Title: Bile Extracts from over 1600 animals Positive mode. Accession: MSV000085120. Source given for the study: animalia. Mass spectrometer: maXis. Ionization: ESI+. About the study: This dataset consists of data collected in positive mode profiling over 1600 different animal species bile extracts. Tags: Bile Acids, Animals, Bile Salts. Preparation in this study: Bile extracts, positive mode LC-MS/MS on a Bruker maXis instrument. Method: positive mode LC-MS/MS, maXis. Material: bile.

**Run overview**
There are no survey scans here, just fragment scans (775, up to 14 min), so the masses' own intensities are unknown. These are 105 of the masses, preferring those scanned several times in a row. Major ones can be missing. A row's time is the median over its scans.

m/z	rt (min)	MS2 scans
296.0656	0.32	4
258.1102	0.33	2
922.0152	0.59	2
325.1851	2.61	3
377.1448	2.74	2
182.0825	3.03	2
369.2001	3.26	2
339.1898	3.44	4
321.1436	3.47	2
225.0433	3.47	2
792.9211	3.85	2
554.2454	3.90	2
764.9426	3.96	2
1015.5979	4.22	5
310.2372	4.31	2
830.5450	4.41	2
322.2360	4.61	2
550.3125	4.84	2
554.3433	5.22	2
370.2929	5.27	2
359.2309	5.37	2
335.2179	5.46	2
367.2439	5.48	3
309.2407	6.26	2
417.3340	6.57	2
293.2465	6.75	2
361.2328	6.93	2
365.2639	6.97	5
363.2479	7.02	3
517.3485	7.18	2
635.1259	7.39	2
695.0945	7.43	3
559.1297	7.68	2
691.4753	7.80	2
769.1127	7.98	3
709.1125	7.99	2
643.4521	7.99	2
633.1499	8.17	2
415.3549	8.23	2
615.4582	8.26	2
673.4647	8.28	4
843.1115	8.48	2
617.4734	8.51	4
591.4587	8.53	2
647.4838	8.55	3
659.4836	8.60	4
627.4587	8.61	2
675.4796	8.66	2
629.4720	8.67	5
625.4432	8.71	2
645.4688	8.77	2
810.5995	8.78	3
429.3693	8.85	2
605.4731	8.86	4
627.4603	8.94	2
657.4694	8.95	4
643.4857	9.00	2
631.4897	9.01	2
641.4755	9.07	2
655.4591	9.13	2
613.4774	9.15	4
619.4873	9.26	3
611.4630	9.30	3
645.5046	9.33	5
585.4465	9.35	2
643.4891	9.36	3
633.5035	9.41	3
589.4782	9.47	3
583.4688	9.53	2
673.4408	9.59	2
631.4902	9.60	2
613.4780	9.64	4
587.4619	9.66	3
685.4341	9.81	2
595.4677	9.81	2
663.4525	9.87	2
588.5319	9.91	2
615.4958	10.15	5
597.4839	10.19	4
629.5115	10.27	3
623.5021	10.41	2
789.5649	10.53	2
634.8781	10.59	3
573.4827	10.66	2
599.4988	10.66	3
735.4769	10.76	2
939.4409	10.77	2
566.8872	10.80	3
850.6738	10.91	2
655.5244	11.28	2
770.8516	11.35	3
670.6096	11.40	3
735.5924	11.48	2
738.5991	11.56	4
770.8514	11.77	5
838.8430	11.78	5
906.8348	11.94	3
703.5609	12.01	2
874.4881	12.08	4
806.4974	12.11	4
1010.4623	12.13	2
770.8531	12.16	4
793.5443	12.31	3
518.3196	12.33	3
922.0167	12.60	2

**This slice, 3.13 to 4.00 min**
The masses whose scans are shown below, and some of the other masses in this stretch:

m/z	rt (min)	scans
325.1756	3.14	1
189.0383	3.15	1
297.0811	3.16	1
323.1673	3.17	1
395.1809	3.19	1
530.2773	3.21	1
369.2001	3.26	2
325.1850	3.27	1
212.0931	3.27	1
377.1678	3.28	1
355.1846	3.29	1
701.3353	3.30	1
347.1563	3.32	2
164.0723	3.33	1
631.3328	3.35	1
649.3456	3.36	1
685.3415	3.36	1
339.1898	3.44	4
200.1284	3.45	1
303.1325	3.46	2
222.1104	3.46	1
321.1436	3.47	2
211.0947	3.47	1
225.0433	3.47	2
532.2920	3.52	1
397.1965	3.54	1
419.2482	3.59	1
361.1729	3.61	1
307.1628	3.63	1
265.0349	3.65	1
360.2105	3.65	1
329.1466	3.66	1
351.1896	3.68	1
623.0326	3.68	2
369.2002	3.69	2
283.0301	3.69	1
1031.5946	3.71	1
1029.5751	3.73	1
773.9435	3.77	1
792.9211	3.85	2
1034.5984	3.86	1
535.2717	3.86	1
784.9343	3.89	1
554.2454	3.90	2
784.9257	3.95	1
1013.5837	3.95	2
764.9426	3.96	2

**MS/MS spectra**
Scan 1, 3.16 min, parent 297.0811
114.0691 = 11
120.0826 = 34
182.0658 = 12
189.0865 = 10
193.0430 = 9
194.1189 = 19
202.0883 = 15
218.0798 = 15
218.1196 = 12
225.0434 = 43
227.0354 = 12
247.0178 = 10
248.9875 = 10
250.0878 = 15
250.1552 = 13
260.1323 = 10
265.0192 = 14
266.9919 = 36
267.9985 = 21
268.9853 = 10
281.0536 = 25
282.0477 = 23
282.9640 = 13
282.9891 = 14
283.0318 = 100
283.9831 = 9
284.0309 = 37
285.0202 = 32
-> Tentative composition C14H14N2NaO4+. This ion alone may not settle the call. Much of the strong signal is not assigned to this ion.

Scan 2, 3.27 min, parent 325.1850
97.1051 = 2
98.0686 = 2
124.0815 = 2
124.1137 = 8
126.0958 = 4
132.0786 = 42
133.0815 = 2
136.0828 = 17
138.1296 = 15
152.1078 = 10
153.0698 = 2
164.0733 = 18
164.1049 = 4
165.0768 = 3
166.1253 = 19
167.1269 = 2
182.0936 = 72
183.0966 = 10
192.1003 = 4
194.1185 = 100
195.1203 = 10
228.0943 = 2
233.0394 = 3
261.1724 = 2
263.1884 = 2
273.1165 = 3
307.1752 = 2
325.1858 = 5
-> Ranked ion formulas (unconfirmed): C15H25N4O4+ 0.15.

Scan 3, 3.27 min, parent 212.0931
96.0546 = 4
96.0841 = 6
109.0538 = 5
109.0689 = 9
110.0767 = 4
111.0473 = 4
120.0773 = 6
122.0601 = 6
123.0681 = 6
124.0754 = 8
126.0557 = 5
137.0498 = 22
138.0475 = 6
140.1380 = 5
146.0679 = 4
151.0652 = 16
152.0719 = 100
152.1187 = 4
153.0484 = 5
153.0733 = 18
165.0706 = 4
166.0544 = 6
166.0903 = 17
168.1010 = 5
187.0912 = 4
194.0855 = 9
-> Losses from the precursor: CH2O2 to 166.0903, C2H4O2 to 152.0719.

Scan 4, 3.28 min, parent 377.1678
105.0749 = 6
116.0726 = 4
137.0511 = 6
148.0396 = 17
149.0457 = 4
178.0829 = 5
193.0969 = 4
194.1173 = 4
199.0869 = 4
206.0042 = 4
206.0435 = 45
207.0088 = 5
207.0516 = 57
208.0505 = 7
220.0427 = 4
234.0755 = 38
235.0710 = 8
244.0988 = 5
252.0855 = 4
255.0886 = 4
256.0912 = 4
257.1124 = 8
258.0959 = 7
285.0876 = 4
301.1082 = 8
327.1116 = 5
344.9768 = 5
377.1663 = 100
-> Ion C19H23FN3O4+, likely [M+H]+ of C19H22FN3O4; structure open. The selected precursor is its M+1 isotope peak. Estimated probability 0.72.

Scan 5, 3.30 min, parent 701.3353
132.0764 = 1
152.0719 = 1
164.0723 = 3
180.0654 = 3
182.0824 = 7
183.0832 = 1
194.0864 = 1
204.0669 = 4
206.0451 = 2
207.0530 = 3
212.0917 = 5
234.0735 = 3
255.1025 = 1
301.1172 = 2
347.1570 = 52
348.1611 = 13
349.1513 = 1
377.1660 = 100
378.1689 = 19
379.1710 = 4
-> Ranked ion formulas (unconfirmed): C41H47F2N2O6+ 0.84. If right, neutral C41H46F2N2O6, [M+H]+.

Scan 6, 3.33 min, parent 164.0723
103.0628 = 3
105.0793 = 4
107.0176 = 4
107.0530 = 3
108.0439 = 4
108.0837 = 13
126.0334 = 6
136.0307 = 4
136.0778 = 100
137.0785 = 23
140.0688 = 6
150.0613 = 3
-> Ranked ion formulas (unconfirmed): C6H14NO2S+ 0.17. Losses from the precursor: CO to 136.0778.

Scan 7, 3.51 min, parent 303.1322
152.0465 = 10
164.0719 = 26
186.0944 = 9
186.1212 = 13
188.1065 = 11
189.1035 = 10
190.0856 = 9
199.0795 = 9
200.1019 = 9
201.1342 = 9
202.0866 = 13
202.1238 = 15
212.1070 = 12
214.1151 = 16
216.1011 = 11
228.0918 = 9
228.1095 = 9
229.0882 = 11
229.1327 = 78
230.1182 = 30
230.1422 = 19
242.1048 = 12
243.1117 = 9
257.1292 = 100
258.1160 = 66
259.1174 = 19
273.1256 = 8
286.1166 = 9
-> Ion C16H19N2O4+, likely [M+H]+ of C16H18N2O4; structure open. This scan alone may not settle the call. Estimated probability 0.82.
Peak formulas, by exact mass:
273.1256 C15H17N2O3+
257.1292 C15H17N2O2+
243.1117 C14H15N2O2+
230.1182 C14H16NO2+
229.1327 C14H17N2O+
216.1011 C13H14NO2+
212.1070 C14H14NO+
202.1238 C13H16NO+
202.0866 C12H12NO2+
190.0856 C11H12NO2+
189.1035 C11H13N2O+
188.1065 C12H14NO+
164.0719 C9H10NO2+

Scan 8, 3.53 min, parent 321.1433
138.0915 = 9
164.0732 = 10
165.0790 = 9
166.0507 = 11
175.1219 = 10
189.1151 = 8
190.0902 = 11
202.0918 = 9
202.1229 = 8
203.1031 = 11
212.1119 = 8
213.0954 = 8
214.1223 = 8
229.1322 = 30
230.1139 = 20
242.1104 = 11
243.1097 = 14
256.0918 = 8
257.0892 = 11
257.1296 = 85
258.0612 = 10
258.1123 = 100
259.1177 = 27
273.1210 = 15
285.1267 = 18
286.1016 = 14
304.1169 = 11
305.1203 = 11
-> Ion C16H21N2O5+, likely [M+H]+ of C16H20N2O5; structure open. Estimated probability 0.75.
Peak formulas, by exact mass:
304.1169 C16H18NO5+
273.1210 C15H17N2O3+
258.1123 C15H16NO3+
257.1296 C15H17N2O2+
257.0892 C14H13N2O3+
229.1322 C14H17N2O+
214.1223 C14H16NO+
203.1031 C8H15N2O4+
202.1229 C13H16NO+
175.1219 C11H15N2+
166.0507 C8H8NO3+
138.0915 C8H12NO+

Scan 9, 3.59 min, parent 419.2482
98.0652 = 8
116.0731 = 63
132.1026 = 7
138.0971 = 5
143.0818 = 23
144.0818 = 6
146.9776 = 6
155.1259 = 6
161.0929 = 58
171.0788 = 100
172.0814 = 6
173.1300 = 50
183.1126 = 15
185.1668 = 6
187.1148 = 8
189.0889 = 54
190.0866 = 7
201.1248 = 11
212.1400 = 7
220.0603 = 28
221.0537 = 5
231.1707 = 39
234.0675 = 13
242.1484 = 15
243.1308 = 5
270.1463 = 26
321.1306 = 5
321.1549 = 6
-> [M+H]+ of C18H34N4O7; a weak lead is CC(C)CC(NC(=O)C(NC(=O)C(NC(=O)C(N)CO)C(C)O)C(C)C)C(=O)O or something close to it. Estimated probability 0.51.
Candidates for C18H34N4O7 [M+H]+, with the chance of each:
CC(C)CC(NC(=O)C(NC(=O)C(NC(=O)C(N)CO)C(C)O)C(C)C)C(=O)O: 11%
CCC(C)C(NC(=O)C(NC(=O)C(NC(=O)C(N)CO)C(C)O)C(C)C)C(=O)O (in silico): 4%
not listed: 85%
Peak formulas, by exact mass:
321.1549 C15H21N4O4+
243.1308 C6H19N4O6+
242.1484 C11H20N3O3+
231.1707 C11H23N2O3+
220.0603 C11H10NO4+
212.1400 C10H18N3O2+
201.1248 C9H17N2O3+
190.0866 C11H12NO2+
183.1126 C9H15N2O2+
173.1300 C8H17N2O2+
161.0929 C6H13N2O3+
144.0818 C10H10N+
143.0818 C6H11N2O2+
132.1026 C6H14NO2+

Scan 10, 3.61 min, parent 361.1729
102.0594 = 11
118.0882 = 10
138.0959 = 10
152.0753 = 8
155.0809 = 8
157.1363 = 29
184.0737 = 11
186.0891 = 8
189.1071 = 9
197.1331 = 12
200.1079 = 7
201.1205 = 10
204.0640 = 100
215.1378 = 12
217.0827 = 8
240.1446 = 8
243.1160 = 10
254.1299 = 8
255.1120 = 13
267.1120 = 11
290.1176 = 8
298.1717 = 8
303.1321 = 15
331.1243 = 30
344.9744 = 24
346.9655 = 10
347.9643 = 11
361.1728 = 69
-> Tentative composition C14H25N4O7+. This spectrum alone may not be enough to confirm it. Estimated probability 0.56.
Peak formulas, by exact mass:
361.1728 C14H25N4O7+ precursor
331.1243 C12H19N4O7+
303.1321 C11H19N4O6+
243.1160 C7H19N2O7+
240.1446 C9H22NO6+
217.0827 C8H13N2O5+
215.1378 C10H19N2O3+
204.0640 C11H10NO3+
200.1079 C13H14NO+
155.0809 C7H11N2O2+

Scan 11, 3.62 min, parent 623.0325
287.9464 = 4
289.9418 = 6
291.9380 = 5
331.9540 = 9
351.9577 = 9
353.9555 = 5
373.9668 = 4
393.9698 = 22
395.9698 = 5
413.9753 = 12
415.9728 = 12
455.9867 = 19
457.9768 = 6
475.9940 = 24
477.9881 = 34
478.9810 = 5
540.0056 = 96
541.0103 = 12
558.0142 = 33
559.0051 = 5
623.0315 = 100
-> Ranked ion formulas (unconfirmed): C22H23O17S2+ 0.09.

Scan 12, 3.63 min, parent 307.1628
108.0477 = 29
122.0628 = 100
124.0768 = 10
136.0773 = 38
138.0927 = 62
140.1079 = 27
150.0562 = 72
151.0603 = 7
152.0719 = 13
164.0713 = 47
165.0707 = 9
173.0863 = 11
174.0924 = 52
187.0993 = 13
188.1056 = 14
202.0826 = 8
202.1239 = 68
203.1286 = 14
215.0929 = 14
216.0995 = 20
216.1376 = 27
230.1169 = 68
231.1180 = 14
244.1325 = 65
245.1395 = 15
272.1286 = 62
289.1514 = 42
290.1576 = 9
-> Composition C16H23N2O4+; not identified further. Estimated probability 0.96.
Peak formulas, by exact mass:
289.1514 C16H21N2O3+
272.1286 C16H18NO3+
244.1325 C15H18NO2+
230.1169 C14H16NO2+
216.1376 C14H18NO+
216.0995 C13H14NO2+
202.1239 C13H16NO+
188.1056 C12H14NO+
174.0924 C11H12NO+
165.0707 C13H9+
164.0713 C9H10NO2+
152.0719 C8H10NO2+
150.0562 C8H8NO2+
140.1079 C8H14NO+
138.0927 C8H12NO+
124.0768 C7H10NO+

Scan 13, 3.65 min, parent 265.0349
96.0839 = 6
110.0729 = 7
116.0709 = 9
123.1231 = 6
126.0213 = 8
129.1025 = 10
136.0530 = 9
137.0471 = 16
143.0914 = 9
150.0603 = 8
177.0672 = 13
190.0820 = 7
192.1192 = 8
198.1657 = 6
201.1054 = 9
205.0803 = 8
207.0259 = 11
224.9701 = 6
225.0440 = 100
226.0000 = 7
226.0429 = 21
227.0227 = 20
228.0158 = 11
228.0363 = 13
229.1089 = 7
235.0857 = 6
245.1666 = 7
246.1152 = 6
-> Fragments with one fitting formula: 116.0709 C5H10NO2+.

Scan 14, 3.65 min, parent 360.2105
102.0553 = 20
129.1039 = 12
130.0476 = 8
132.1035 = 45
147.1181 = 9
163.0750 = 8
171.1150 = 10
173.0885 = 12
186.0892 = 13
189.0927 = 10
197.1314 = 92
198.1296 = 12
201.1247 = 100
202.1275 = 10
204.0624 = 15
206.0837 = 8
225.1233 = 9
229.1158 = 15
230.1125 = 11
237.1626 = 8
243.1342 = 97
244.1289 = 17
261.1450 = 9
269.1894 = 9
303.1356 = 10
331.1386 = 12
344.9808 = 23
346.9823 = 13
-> Tentative composition C16H30N3O6+. Estimated probability 0.71.
Candidates for C16H29N3O6 [M+H]+, with the chance of each:
Val-Glu-Ile, CCC(C)C(NC(=O)C(CCC(=O)O)NC(=O)C(N)C(C)C)C(=O)O: 6%
Val-Glu-Leu, CC(C)CC(NC(=O)C(CCC(=O)O)NC(=O)C(N)C(C)C)C(=O)O: 5%
Ile-Glu-Val, CCC(C)C(N)C(=O)NC(CCC(=O)O)C(=O)NC(C(=O)O)C(C)C: 4%
CCCC(N)C(=O)NC(CCC(=O)O)C(=O)NC(C(=O)O)C(C)CC (in silico): 3%
not listed: 82%
Peak formulas, by exact mass:
261.1450 C11H21N2O5+
244.1289 C10H18N3O4+
243.1342 C11H19N2O4+
230.1125 C9H16N3O4+
229.1158 C10H17N2O4+
225.1233 C11H17N2O3+
201.1247 C9H17N2O3+
197.1314 C15H17+
189.0927 C12H13O2+
186.0892 C12H12NO+
171.1150 C13H15+
163.0750 C10H11O2+
147.1181 C11H15+
102.0553 C4H8NO2+

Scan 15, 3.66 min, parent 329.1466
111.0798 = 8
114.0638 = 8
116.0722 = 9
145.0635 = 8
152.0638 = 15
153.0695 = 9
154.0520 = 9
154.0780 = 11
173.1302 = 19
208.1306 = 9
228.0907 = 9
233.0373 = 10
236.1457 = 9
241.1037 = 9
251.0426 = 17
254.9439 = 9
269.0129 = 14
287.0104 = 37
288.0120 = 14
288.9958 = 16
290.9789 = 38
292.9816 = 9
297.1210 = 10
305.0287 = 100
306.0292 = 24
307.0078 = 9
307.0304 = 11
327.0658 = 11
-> Composition C16H22N2NaO4+; not identified further. This ion alone may not settle the call. Much of the strong signal is not assigned to this ion.

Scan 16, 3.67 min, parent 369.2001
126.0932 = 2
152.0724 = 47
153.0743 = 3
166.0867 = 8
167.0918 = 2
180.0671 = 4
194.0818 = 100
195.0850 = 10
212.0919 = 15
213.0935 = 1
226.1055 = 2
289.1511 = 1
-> Composition C21H30NaO4+; not identified further. This ion alone may not settle the call. Much of the strong signal is not assigned to this ion.

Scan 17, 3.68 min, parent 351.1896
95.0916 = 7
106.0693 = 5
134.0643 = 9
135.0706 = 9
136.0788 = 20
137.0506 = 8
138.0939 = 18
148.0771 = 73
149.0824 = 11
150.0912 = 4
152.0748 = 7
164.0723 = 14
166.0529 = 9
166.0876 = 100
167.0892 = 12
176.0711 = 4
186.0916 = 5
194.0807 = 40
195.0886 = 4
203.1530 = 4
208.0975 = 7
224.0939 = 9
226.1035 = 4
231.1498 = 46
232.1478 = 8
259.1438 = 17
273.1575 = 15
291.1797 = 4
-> Tentative composition C18H27N2O5+. Estimated probability 0.64.
Peak formulas, by exact mass:
273.1575 C16H21N2O2+
259.1438 C15H19N2O2+
231.1498 C14H19N2O+
208.0975 C11H14NO3+
203.1530 C13H19N2+
194.0807 C10H12NO3+
186.0916 C12H12NO+
176.0711 C10H10NO2+
166.0876 C9H12NO2+
150.0912 C9H12NO+
148.0771 C9H10NO+

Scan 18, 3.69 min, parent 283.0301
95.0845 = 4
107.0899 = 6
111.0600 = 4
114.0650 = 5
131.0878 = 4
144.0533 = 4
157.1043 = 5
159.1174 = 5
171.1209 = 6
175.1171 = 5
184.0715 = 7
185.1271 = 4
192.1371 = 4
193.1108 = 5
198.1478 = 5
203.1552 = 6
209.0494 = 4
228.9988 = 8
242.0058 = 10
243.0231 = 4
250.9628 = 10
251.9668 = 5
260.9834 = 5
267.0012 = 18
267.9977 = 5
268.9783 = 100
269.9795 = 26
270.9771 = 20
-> Likely inorganic or metal-containing ion. This scan alone may not settle the call. Estimated probability 0.68.

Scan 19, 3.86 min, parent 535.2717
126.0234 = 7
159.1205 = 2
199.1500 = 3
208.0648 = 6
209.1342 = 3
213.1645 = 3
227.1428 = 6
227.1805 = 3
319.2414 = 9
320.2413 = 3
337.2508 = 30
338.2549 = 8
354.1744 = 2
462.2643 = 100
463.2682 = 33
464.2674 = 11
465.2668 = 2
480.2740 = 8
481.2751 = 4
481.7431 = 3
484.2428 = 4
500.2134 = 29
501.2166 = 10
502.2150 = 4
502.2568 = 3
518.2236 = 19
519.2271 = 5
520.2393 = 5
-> Tentative composition C27H44NaO7S+. This ion alone may not settle the call. Estimated probability 0.71.

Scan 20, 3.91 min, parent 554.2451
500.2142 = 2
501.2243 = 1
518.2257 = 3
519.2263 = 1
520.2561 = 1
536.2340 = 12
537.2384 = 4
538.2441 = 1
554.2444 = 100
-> Ranked ion formulas (unconfirmed): C23H40NO14+ 0.46. Losses from the precursor: H2O to 536.2340, 2 H2O to 518.2257, 3 H2O to 500.2142.

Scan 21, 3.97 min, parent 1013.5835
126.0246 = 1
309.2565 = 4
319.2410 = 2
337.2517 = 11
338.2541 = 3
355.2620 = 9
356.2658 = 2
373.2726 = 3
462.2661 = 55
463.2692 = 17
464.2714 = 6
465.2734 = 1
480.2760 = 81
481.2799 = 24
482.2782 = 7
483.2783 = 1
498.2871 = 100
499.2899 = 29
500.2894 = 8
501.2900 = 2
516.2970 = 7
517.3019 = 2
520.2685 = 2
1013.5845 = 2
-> Tentative composition C52H89N2O13S2+. This ion alone may not settle the call. Estimated probability 0.53.

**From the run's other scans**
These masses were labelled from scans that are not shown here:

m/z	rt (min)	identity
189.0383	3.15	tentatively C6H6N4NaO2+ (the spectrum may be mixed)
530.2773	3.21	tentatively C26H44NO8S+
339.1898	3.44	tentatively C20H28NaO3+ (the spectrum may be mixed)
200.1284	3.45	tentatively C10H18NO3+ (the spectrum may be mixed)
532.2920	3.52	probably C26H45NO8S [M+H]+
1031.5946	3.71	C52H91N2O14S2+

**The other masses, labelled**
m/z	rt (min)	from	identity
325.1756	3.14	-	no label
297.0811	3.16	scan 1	tentatively C14H14N2NaO4+ (the spectrum may be mixed)
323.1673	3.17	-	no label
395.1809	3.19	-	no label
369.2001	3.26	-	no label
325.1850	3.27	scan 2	no label
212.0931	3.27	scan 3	no label
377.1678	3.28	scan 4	perhaps an isotope peak of C19H23FN3O4+
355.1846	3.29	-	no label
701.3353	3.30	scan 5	no label
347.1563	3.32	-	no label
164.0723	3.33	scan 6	no label
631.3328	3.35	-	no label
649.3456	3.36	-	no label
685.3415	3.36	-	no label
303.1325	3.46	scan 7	probably C16H18N2O4 [M+H]+
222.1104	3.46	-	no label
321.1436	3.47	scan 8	probably C16H20N2O5 [M+H]+
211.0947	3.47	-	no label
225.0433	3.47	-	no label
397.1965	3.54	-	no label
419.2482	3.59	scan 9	tentatively CC(C)CC(NC(=O)C(NC(=O)C(NC(=O)C(N)CO)C(C)O)C(C)C)C(=O)O or an isomer, C18H34N4O7 [M+H]+
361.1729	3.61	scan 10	tentatively C14H25N4O7+
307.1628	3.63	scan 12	C16H23N2O4+
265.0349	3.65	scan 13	no label
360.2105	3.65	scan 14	tentatively C16H30N3O6+
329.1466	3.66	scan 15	probably C16H22N2NaO4+ (the spectrum may be mixed)
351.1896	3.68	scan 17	tentatively C18H27N2O5+
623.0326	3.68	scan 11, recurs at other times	no label (perhaps background, or a peak's tail)
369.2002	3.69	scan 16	probably C21H30NaO4+ (the spectrum may be mixed)
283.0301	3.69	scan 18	probably an inorganic or metal-containing ion
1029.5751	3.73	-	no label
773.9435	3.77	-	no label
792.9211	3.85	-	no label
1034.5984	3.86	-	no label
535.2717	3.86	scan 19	tentatively C27H44NaO7S+
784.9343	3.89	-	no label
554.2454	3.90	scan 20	no label
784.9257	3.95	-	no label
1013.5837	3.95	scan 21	tentatively C52H89N2O13S2+
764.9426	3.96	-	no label